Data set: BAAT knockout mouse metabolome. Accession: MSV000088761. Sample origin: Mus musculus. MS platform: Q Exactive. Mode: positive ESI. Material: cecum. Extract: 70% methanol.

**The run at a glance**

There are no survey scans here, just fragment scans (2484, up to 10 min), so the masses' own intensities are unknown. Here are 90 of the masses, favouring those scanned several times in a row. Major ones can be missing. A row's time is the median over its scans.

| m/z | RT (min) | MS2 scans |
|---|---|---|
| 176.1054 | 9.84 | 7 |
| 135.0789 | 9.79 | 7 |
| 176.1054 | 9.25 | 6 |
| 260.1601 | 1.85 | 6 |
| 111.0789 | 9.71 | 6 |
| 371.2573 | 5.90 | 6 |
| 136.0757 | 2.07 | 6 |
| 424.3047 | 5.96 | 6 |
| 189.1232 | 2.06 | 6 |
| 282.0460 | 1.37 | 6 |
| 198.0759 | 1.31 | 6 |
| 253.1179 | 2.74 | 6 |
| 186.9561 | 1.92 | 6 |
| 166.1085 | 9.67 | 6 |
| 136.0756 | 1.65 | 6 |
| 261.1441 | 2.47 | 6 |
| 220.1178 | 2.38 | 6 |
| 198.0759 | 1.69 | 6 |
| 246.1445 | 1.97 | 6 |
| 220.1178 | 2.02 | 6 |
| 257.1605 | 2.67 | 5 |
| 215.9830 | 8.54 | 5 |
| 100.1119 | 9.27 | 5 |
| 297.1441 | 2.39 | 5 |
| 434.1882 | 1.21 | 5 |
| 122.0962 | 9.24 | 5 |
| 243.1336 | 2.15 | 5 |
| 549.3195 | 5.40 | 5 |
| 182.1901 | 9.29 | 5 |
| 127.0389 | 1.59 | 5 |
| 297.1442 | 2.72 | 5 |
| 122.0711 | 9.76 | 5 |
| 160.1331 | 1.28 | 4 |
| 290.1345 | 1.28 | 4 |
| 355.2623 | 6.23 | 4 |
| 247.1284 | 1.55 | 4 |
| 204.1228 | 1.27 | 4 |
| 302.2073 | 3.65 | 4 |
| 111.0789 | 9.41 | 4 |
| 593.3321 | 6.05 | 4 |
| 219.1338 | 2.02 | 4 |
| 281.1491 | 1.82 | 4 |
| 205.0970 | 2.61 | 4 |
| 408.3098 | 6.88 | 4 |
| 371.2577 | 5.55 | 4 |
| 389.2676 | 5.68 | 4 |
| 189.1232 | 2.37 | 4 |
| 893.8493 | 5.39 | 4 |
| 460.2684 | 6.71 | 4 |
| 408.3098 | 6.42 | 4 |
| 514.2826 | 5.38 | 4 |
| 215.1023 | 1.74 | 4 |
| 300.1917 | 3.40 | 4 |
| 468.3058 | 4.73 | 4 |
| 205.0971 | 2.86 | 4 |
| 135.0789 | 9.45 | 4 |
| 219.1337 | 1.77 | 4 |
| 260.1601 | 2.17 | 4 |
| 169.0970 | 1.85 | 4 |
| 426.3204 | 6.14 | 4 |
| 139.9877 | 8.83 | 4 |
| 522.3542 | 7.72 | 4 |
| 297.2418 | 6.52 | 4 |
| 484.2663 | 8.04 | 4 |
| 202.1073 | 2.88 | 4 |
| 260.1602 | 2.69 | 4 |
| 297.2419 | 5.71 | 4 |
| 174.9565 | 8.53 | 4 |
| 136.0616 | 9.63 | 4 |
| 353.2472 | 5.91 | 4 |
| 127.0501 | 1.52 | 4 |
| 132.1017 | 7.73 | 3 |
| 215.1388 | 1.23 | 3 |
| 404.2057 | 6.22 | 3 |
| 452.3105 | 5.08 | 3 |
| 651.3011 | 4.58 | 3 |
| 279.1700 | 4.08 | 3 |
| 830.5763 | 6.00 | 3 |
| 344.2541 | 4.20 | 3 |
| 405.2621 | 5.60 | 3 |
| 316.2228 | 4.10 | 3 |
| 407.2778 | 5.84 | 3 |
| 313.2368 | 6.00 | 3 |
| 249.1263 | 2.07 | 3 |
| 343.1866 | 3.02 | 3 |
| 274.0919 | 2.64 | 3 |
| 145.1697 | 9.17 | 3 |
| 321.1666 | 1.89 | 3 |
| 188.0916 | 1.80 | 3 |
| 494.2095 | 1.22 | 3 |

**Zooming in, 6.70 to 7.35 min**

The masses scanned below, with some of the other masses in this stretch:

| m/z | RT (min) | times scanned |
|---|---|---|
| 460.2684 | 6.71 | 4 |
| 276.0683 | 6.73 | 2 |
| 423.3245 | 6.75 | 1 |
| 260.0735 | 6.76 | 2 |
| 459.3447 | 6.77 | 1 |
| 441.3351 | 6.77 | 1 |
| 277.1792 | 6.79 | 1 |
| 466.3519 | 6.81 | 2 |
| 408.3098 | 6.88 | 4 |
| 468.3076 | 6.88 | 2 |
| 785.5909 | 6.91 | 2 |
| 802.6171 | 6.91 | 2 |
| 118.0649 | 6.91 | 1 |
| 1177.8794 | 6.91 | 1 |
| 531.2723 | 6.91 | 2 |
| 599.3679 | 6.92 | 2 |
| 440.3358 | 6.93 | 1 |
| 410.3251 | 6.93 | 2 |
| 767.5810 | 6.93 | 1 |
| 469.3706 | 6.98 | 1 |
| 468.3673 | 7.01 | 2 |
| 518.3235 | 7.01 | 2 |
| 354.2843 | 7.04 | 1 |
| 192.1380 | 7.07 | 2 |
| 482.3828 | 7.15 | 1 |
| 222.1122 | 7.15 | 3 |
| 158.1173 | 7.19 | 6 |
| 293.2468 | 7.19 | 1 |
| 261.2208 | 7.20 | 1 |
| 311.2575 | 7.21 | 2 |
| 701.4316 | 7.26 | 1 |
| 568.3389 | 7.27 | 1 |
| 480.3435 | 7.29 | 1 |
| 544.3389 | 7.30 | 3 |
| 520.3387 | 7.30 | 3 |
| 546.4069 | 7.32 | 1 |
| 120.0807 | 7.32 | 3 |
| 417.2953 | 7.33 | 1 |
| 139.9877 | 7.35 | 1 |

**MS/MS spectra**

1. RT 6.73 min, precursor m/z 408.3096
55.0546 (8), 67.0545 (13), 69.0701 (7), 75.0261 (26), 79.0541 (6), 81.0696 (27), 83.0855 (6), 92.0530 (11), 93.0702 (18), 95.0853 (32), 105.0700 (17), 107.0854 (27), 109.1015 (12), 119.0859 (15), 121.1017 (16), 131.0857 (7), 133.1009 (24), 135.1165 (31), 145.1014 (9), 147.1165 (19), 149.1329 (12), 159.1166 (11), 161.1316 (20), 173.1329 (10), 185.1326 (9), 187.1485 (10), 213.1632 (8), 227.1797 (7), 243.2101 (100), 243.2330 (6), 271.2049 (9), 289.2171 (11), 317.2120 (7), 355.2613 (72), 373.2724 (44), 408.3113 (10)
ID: Composition C24H42NO4+; not identified further. Confidence 1.00. Likely class: Steroids and steroid derivatives.
Peaks:
  55.0546 C4H7+
  67.0545 C5H7+
  69.0701 C5H9+
  79.0541 C6H7+
  81.0696 C6H9+
  83.0855 C6H11+
  93.0702 C7H9+
  95.0853 C7H11+
  105.0700 C8H9+
  107.0854 C8H11+
  109.1015 C8H13+
  119.0859 C9H11+
  121.1017 C9H13+
  131.0857 C10H11+
  133.1009 C10H13+
  135.1165 C10H15+
  145.1014 C11H13+
  147.1165 C11H15+
  149.1329 C11H17+
  159.1166 C12H15+
  161.1316 C12H17+
  173.1329 C13H17+
  185.1326 C14H17+
  187.1485 C14H19+
  213.1632 C16H21+
  243.2101 C18H27+
  355.2613 C24H35O2+
  373.2724 C24H37O3+
  408.3113 C24H42NO4+ precursor
Chance of each structure for C24H38O4 [M+NH4]+:
  Apocholic acid, CC(CCC(=O)O)C1CCC2=C3CCC4CC(O)CCC4(C)C3CC(O)C21C, p=0.19
  7alpha-hydroxy-3-oxo-5beta-cholan-24-oate, CC(CCC(=O)O)C1CCC2C3C(O)CC4CC(=O)CCC4(C)C3CCC12C, p=0.18
  not listed, p=0.63

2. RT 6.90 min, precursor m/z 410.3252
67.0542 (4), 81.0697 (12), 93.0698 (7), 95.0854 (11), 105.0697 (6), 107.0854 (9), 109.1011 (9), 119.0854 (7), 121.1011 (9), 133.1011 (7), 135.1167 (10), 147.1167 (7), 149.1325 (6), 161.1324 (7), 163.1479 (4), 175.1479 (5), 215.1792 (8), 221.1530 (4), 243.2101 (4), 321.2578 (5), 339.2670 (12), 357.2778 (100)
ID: [M+NH4]+, C24H40O4, CC(CCC(=O)O)C1CCC2C3C(O)CC4CC(O)CCC4(C)C3CCC12C, ChenoDeoxyCholic acid [level 2] The isomer Deoxycholic acid (CC(CCC(=O)O)C1CCC2C3CCC4CC(O)CCC4(C)C3CC(O)C12C) fits about as well. Class: Lipids and lipid-like molecules > Steroids and steroid derivatives.
Peaks:
  67.0542 C5H7+
  81.0697 C6H9+
  93.0698 C7H9+
  95.0854 C7H11+
  105.0697 C8H9+
  107.0854 C8H11+
  109.1011 C8H13+
  119.0854 C9H11+
  121.1011 C9H13+
  133.1011 C10H13+
  135.1167 C10H15+
  147.1167 C11H15+
  149.1325 C11H17+
  161.1324 C12H17+
  163.1479 C12H19+
  175.1479 C13H19+
  215.1792 C16H23+
  221.1530 C14H21O2+
  321.2578 C24H33+
  339.2670 C24H35O+
  357.2778 C24H37O2+

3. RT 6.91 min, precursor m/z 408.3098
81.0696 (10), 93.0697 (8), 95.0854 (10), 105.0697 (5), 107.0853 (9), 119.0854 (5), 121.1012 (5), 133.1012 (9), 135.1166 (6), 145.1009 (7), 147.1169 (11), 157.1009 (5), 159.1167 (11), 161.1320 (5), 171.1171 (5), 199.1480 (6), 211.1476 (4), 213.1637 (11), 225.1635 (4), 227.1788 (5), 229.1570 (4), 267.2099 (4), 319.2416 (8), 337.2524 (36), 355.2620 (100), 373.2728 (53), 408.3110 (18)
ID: Composition C24H42NO4+; not identified further. Confidence 1.00. Likely class: Steroids and steroid derivatives.
Peaks:
  81.0696 C6H9+
  93.0697 C7H9+
  95.0854 C7H11+
  105.0697 C8H9+
  107.0853 C8H11+
  119.0854 C9H11+
  121.1012 C9H13+
  133.1012 C10H13+
  135.1166 C10H15+
  145.1009 C11H13+
  147.1169 C11H15+
  157.1009 C12H13+
  159.1167 C12H15+
  161.1320 C12H17+
  171.1171 C13H15+
  199.1480 C15H19+
  211.1476 C16H19+
  213.1637 C16H21+
  319.2416 C24H31+
  337.2524 C24H33O+
  355.2620 C24H35O2+
  373.2728 C24H37O3+
  408.3110 C24H42NO4+ precursor
Chance of each structure for C24H38O4 [M+NH4]+:
  Apocholic acid, CC(CCC(=O)O)C1CCC2=C3CCC4CC(O)CCC4(C)C3CC(O)C21C, p=0.37
  7alpha-hydroxy-3-oxo-5beta-cholan-24-oate, CC(CCC(=O)O)C1CCC2C3C(O)CC4CC(=O)CCC4(C)C3CCC12C, p=0.07
  not listed, p=0.56

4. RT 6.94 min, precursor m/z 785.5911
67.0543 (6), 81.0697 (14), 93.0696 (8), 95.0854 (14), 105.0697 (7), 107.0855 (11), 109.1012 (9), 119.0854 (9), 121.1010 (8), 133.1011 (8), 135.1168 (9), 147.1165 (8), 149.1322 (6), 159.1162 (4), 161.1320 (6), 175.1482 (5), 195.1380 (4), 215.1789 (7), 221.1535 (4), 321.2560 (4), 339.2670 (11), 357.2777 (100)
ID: Appears at about the same time as scan 2, and together they fit one molecule, C24H40O4, as [M+NH4]+ there and [2M+H]+ here. That would make the ion C48H81O8+.
Peaks:
  67.0543 C5H7+
  81.0697 C6H9+
  93.0696 C7H9+
  95.0854 C7H11+
  105.0697 C8H9+
  107.0855 C8H11+
  109.1012 C8H13+
  119.0854 C9H11+
  121.1010 C9H13+
  133.1011 C10H13+
  135.1168 C10H15+
  147.1165 C11H15+
  149.1322 C11H17+
  159.1162 C12H15+
  161.1320 C12H17+
  175.1482 C13H19+
  195.1380 C12H19O2+
  215.1789 C16H23+
  221.1535 C14H21O2+
  321.2560 C24H33+
  339.2670 C24H35O+
  357.2777 C24H37O2+

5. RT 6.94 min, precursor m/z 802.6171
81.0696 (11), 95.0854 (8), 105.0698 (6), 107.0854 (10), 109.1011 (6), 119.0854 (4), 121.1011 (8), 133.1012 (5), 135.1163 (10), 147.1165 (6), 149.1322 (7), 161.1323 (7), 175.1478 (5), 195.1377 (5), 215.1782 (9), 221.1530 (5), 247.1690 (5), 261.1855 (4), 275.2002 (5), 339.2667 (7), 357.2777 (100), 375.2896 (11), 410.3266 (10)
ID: Comes out with scan 2, and together they fit one molecule, C24H40O4, as [M+NH4]+ there and [2M+NH4]+ here. That would make the ion C48H84NO8+.
Peaks:
  81.0696 C6H9+
  95.0854 C7H11+
  105.0698 C8H9+
  107.0854 C8H11+
  109.1011 C8H13+
  119.0854 C9H11+
  121.1011 C9H13+
  133.1012 C10H13+
  135.1163 C10H15+
  147.1165 C11H15+
  149.1322 C11H17+
  161.1323 C12H17+
  175.1478 C13H19+
  195.1377 C12H19O2+
  215.1782 C16H23+
  221.1530 C14H21O2+
  247.1690 C16H23O2+
  261.1855 C17H25O2+
  275.2002 C18H27O2+
  339.2667 C24H35O+
  357.2777 C24H37O2+
  375.2896 C24H39O3+
  410.3266 C24H44NO4+

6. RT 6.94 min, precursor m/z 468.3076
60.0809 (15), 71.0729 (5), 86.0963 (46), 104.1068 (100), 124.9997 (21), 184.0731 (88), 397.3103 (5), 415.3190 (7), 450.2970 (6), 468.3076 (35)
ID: LPC 14:0, C22H46NO7P, [M+H]+; lysophosphatidylcholine by its class-specific fragments. The spectrum gives chain length, not branching or attachment site.
Peaks:
  60.0809 C3H10N+
  86.0963 C5H12N+
  104.1068 C5H14NO+
  124.9997 C2H6O4P+
  184.0731 C5H15NO4P+
  450.2970 C22H45NO6P+
  468.3076 C22H47NO7P+ precursor

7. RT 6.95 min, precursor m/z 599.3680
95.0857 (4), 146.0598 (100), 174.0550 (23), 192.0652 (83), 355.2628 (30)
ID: Ion C34H51N2O7+, likely [M+NH4]+ of C34H47NO7; structure open. Confidence 0.97. Likely class: Steroids and steroid derivatives.
Peaks:
  95.0857 C7H11+
  146.0598 C9H8NO+
  174.0550 C10H8NO2+
  192.0652 C10H10NO3+
  355.2628 C24H35O2+
Chance of each structure for C34H47NO7 [M+NH4]+:
  CC(CCC(=O)O)C1CCC2C3C(O)CC4CC(OC(=O)CC5C(=O)Nc6ccccc65)CCC4(C)C3CC(O)C12C (in silico), p=0.15
  not listed, p=0.85

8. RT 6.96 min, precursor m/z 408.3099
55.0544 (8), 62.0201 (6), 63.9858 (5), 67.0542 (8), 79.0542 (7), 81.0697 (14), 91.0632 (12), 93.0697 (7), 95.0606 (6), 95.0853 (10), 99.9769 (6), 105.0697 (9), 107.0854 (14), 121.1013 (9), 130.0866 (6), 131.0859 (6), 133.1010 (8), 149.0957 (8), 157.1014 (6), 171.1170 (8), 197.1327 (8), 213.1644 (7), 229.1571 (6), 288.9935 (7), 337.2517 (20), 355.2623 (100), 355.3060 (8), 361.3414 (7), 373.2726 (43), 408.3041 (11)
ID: Composition C24H42NO4+; not identified further. Confidence 1.00. Likely class: Steroids and steroid derivatives.
Peaks:
  55.0544 C4H7+
  67.0542 C5H7+
  79.0542 C6H7+
  81.0697 C6H9+
  93.0697 C7H9+
  95.0853 C7H11+
  105.0697 C8H9+
  107.0854 C8H11+
  121.1013 C9H13+
  131.0859 C10H11+
  133.1010 C10H13+
  149.0957 C10H13O+
  157.1014 C12H13+
  171.1170 C13H15+
  197.1327 C15H17+
  213.1644 C16H21+
  337.2517 C24H33O+
  355.2623 C24H35O2+
  373.2726 C24H37O3+
Chance of each structure for C24H38O4 [M+NH4]+:
  Apocholic acid, CC(CCC(=O)O)C1CCC2=C3CCC4CC(O)CCC4(C)C3CC(O)C21C, p=0.37
  7alpha-hydroxy-3-oxo-5beta-cholan-24-oate, CC(CCC(=O)O)C1CCC2C3C(O)CC4CC(=O)CCC4(C)C3CCC12C, p=0.07
  not listed, p=0.56

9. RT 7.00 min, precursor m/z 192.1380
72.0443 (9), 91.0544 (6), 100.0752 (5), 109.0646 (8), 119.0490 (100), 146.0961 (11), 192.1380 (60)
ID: Level 2: DEET | C12H17NO | [M+H]+ | CCN(CC)C(=O)c1cccc(C)c1. (Benzene and substituted derivatives).
Peaks:
  72.0443 C3H6NO+
  91.0544 C7H7+ (piece *c1cccc(C)c1)
  100.0752 C5H10NO+ (piece *C(=O)N(CC)CC)
  109.0646 C7H9O+
  119.0490 C8H7O+ (piece *C(=O)c1cccc(C)c1)
  192.1380 C12H18NO+ precursor

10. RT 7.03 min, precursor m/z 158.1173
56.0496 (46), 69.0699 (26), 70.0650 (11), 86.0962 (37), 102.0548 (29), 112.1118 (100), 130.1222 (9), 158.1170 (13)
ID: Ion C8H16NO2+, likely [M+H]+ of C8H15NO2; structure open. Confidence 0.87.
Peaks:
  56.0496 C3H6N+
  69.0699 C5H9+
  70.0650 C4H8N+
  86.0962 C5H12N+
  102.0548 C4H8NO2+
  112.1118 C7H14N+
  130.1222 C7H16NO+
  158.1170 C8H16NO2+ precursor
Chance of each structure for C8H15NO2 [M+H]+:
  2-(ethenylamino)-4-methylpentanoic acid, C=CNC(CC(C)C)C(=O)O, p=0.13
  2-methyl-4-(2-methylpropyl)-1,3-oxazolidin-5-one, CC(C)CC1NC(C)OC1=O, p=0.04
  not listed, p=0.83

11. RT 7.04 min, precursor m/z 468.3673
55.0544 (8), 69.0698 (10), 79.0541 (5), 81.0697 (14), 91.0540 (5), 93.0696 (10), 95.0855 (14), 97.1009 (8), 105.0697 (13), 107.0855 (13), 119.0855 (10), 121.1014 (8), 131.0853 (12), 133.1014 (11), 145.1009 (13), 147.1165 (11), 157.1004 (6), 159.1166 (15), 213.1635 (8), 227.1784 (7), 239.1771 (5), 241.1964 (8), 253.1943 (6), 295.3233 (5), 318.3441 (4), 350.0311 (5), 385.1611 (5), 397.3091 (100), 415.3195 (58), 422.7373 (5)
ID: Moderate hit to trihydroxycholestanoic acid, CC(CCCC(C)C1CCC2C3C(O)CC4CC(O)CCC4(C)C3CC(O)C12C)C(=O)O; C27H46O5 as [M+NH4]+. The formula is firmer than the structure. (Lipids and lipid-like molecules / Steroids and steroid derivatives).
Peaks:
  81.0697 C6H9+
  91.0540 C7H7+
  93.0696 C7H9+
  95.0855 C7H11+
  97.1009 C7H13+
  105.0697 C8H9+
  107.0855 C8H11+
  119.0855 C9H11+
  121.1014 C9H13+
  131.0853 C10H11+
  133.1014 C10H13+
  145.1009 C11H13+
  147.1165 C11H15+
  157.1004 C12H13+
  159.1166 C12H15+
  213.1635 C16H21+
  227.1784 C17H23+
  253.1943 C19H25+
  397.3091 C27H41O2+
  415.3195 C27H43O3+

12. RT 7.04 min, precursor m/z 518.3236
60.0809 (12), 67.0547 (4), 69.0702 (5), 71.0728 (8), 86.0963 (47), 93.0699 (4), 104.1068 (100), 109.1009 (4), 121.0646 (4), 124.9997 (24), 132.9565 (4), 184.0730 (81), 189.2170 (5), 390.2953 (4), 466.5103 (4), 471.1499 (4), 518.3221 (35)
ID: Level 3: LPC 18:3 | C26H48NO7P | [M+H]+. Double-bond position and branching are not determined.
Peaks:
  60.0809 C3H10N+
  67.0547 C5H7+
  69.0702 C5H9+
  86.0963 C5H12N+
  93.0699 C7H9+
  104.1068 C5H14NO+
  109.1009 C8H13+
  121.0646 C8H9O+
  124.9997 C2H6O4P+
  184.0730 C5H15NO4P+
  518.3221 C26H49NO7P+ precursor

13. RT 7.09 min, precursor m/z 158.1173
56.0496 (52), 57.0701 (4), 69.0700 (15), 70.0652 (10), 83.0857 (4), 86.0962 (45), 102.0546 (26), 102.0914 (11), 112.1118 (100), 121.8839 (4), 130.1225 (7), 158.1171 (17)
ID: Ion C8H16NO2+, likely [M+H]+ of C8H15NO2; structure open. Confidence 0.86.
Peaks:
  56.0496 C3H6N+
  57.0701 C4H9+
  69.0700 C5H9+
  70.0652 C4H8N+
  83.0857 C6H11+
  86.0962 C5H12N+
  102.0546 C4H8NO2+
  102.0914 C5H12NO+
  112.1118 C7H14N+
  130.1225 C7H16NO+
  158.1171 C8H16NO2+ precursor
Chance of each structure for C8H15NO2 [M+H]+:
  2-(ethenylamino)-4-methylpentanoic acid, C=CNC(CC(C)C)C(=O)O, p=0.13
  2-methyl-4-(2-methylpropyl)-1,3-oxazolidin-5-one, CC(C)CC1NC(C)OC1=O, p=0.04
  not listed, p=0.83

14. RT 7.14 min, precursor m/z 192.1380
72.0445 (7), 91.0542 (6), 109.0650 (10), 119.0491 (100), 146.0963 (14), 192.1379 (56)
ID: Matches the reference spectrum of DEET. Formula C12H17NO, ion [M+H]+, structure CCN(CC)C(=O)c1cccc(C)c1. Stereochemistry is not determined. Compound class: Benzenoids / Benzene and substituted derivatives.
Peaks:
  72.0445 C3H6NO+
  91.0542 C7H7+ (piece *c1cccc(C)c1)
  109.0650 C7H9O+
  119.0491 C8H7O+ (piece *C(=O)c1cccc(C)c1)
  192.1379 C12H18NO+ precursor

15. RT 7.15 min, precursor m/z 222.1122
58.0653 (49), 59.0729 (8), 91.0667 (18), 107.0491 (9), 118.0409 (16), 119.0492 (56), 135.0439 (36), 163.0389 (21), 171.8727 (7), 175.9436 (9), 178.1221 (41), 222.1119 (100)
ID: Composition C12H16NO3+; not identified further. Confidence 1.00.
Peaks:
  58.0653 C3H8N+
  107.0491 C7H7O+
  118.0409 C8H6O+•
  119.0492 C8H7O+
  135.0439 C8H7O2+
  163.0389 C9H7O3+
  178.1221 C11H16NO+
  222.1119 C12H16NO3+ precursor

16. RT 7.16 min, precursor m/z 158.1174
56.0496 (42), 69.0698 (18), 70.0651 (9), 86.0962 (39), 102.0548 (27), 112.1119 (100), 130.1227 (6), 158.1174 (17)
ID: Ion C8H16NO2+, likely [M+H]+ of C8H15NO2; structure open. Confidence 0.86.
Peaks:
  56.0496 C3H6N+
  69.0698 C5H9+
  70.0651 C4H8N+
  86.0962 C5H12N+
  102.0548 C4H8NO2+
  112.1119 C7H14N+
  130.1227 C7H16NO+
  158.1174 C8H16NO2+ precursor
Chance of each structure for C8H15NO2 [M+H]+:
  2-(ethenylamino)-4-methylpentanoic acid, C=CNC(CC(C)C)C(=O)O, p=0.13
  2-methyl-4-(2-methylpropyl)-1,3-oxazolidin-5-one, CC(C)CC1NC(C)OC1=O, p=0.04
  not listed, p=0.83

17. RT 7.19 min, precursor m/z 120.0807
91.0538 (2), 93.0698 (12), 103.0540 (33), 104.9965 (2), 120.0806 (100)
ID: Composition C8H10N+; not identified further. Confidence 1.00.
Peaks:
  91.0538 C7H7+
  93.0698 C7H9+
  103.0540 C8H7+
  120.0806 C8H10N+ precursor

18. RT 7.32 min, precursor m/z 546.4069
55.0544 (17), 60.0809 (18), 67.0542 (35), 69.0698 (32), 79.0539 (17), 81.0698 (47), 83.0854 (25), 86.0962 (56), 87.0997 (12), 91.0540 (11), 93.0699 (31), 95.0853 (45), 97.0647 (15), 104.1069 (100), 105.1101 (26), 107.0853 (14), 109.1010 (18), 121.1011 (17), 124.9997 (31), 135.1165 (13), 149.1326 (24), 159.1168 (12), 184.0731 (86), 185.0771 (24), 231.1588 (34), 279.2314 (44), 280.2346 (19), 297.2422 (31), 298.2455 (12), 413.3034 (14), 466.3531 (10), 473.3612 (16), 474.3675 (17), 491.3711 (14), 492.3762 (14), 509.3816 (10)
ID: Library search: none. No formula scored well. Losses from the precursor: 3 H2O to 492.3762. Fragments with one fitting formula: 159.1168 C12H15+, 149.1326 C11H17+, 135.1165 C10H15+, 121.1011 C9H13+, 109.1010 C8H13+, 107.0853 C8H11+, 104.1069 C5H14NO+, 97.0647 C6H9O+, 95.0853 C7H11+, 93.0699 C7H9+, 91.0540 C7H7+, 86.0962 C5H12N+, 83.0854 C6H11+, 81.0698 C6H9+, 79.0539 C6H7+, 69.0698 C5H9+, 67.0542 C5H7+, 60.0809 C3H10N+, 55.0544 C4H7+. Commonly read as 104.1069 (choline), though other structures fit.

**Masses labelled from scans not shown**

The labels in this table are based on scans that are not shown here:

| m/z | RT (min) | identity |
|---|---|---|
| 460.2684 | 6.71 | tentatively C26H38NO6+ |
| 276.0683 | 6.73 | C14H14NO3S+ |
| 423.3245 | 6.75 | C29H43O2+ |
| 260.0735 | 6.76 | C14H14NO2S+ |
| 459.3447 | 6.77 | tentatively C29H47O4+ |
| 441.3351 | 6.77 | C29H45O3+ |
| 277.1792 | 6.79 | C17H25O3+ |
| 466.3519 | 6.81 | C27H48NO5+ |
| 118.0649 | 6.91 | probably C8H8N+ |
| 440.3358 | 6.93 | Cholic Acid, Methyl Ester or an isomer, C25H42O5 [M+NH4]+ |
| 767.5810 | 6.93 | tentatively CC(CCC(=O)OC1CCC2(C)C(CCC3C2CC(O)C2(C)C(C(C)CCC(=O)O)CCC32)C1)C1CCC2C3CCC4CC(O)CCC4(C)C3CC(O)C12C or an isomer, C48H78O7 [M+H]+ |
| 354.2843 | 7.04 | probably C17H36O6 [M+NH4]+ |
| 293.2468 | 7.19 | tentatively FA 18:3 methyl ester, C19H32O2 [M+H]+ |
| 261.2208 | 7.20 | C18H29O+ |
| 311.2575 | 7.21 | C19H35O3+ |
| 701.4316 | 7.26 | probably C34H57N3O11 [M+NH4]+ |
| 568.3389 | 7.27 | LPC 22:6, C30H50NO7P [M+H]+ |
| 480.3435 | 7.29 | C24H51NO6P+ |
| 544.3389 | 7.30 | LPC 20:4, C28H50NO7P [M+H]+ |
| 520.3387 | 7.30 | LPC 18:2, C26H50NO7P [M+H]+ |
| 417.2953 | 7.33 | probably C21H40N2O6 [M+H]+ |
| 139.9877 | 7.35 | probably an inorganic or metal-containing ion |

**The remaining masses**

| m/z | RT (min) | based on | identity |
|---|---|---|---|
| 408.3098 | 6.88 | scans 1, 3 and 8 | C24H42NO4+ |
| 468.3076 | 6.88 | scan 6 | LPC 14:0, C22H46NO7P [M+H]+ |
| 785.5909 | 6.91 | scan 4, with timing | probably [2M+H]+ of the molecule that gives 410.3251 (putatively ChenoDeoxyCholic acid or an isomer) |
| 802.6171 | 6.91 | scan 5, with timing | probably [2M+NH4]+ of the molecule that gives 410.3251 (putatively ChenoDeoxyCholic acid or an isomer) |
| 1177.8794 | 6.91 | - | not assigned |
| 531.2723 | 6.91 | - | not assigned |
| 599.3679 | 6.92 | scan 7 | probably C34H47NO7 [M+NH4]+ |
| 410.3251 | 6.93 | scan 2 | putatively ChenoDeoxyCholic acid or an isomer, C24H40O4 [M+NH4]+ |
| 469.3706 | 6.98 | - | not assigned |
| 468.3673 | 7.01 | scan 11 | tentatively trihydroxycholestanoic acid or an isomer, C27H46O5 [M+NH4]+ |
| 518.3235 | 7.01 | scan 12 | LPC 18:3, C26H48NO7P [M+H]+ |
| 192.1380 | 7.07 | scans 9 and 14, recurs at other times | putatively DEET, C12H17NO [M+H]+ (perhaps background, or a peak's tail) |
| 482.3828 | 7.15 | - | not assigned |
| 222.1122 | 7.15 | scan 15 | C12H16NO3+ |
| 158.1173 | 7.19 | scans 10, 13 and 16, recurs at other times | probably C8H15NO2 [M+H]+ (perhaps background, or a peak's tail) |
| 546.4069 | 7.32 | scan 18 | not assigned |
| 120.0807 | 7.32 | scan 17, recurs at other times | C8H10N+ (perhaps background, or a peak's tail) |

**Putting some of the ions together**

- At 6.93 min, 3 masses probably come from one molecule, putatively ChenoDeoxyCholic acid or an isomer (C24H40O4): 410.3251 [M+NH4]+, 785.5909 [2M+H]+ and 802.6171 [2M+NH4]+.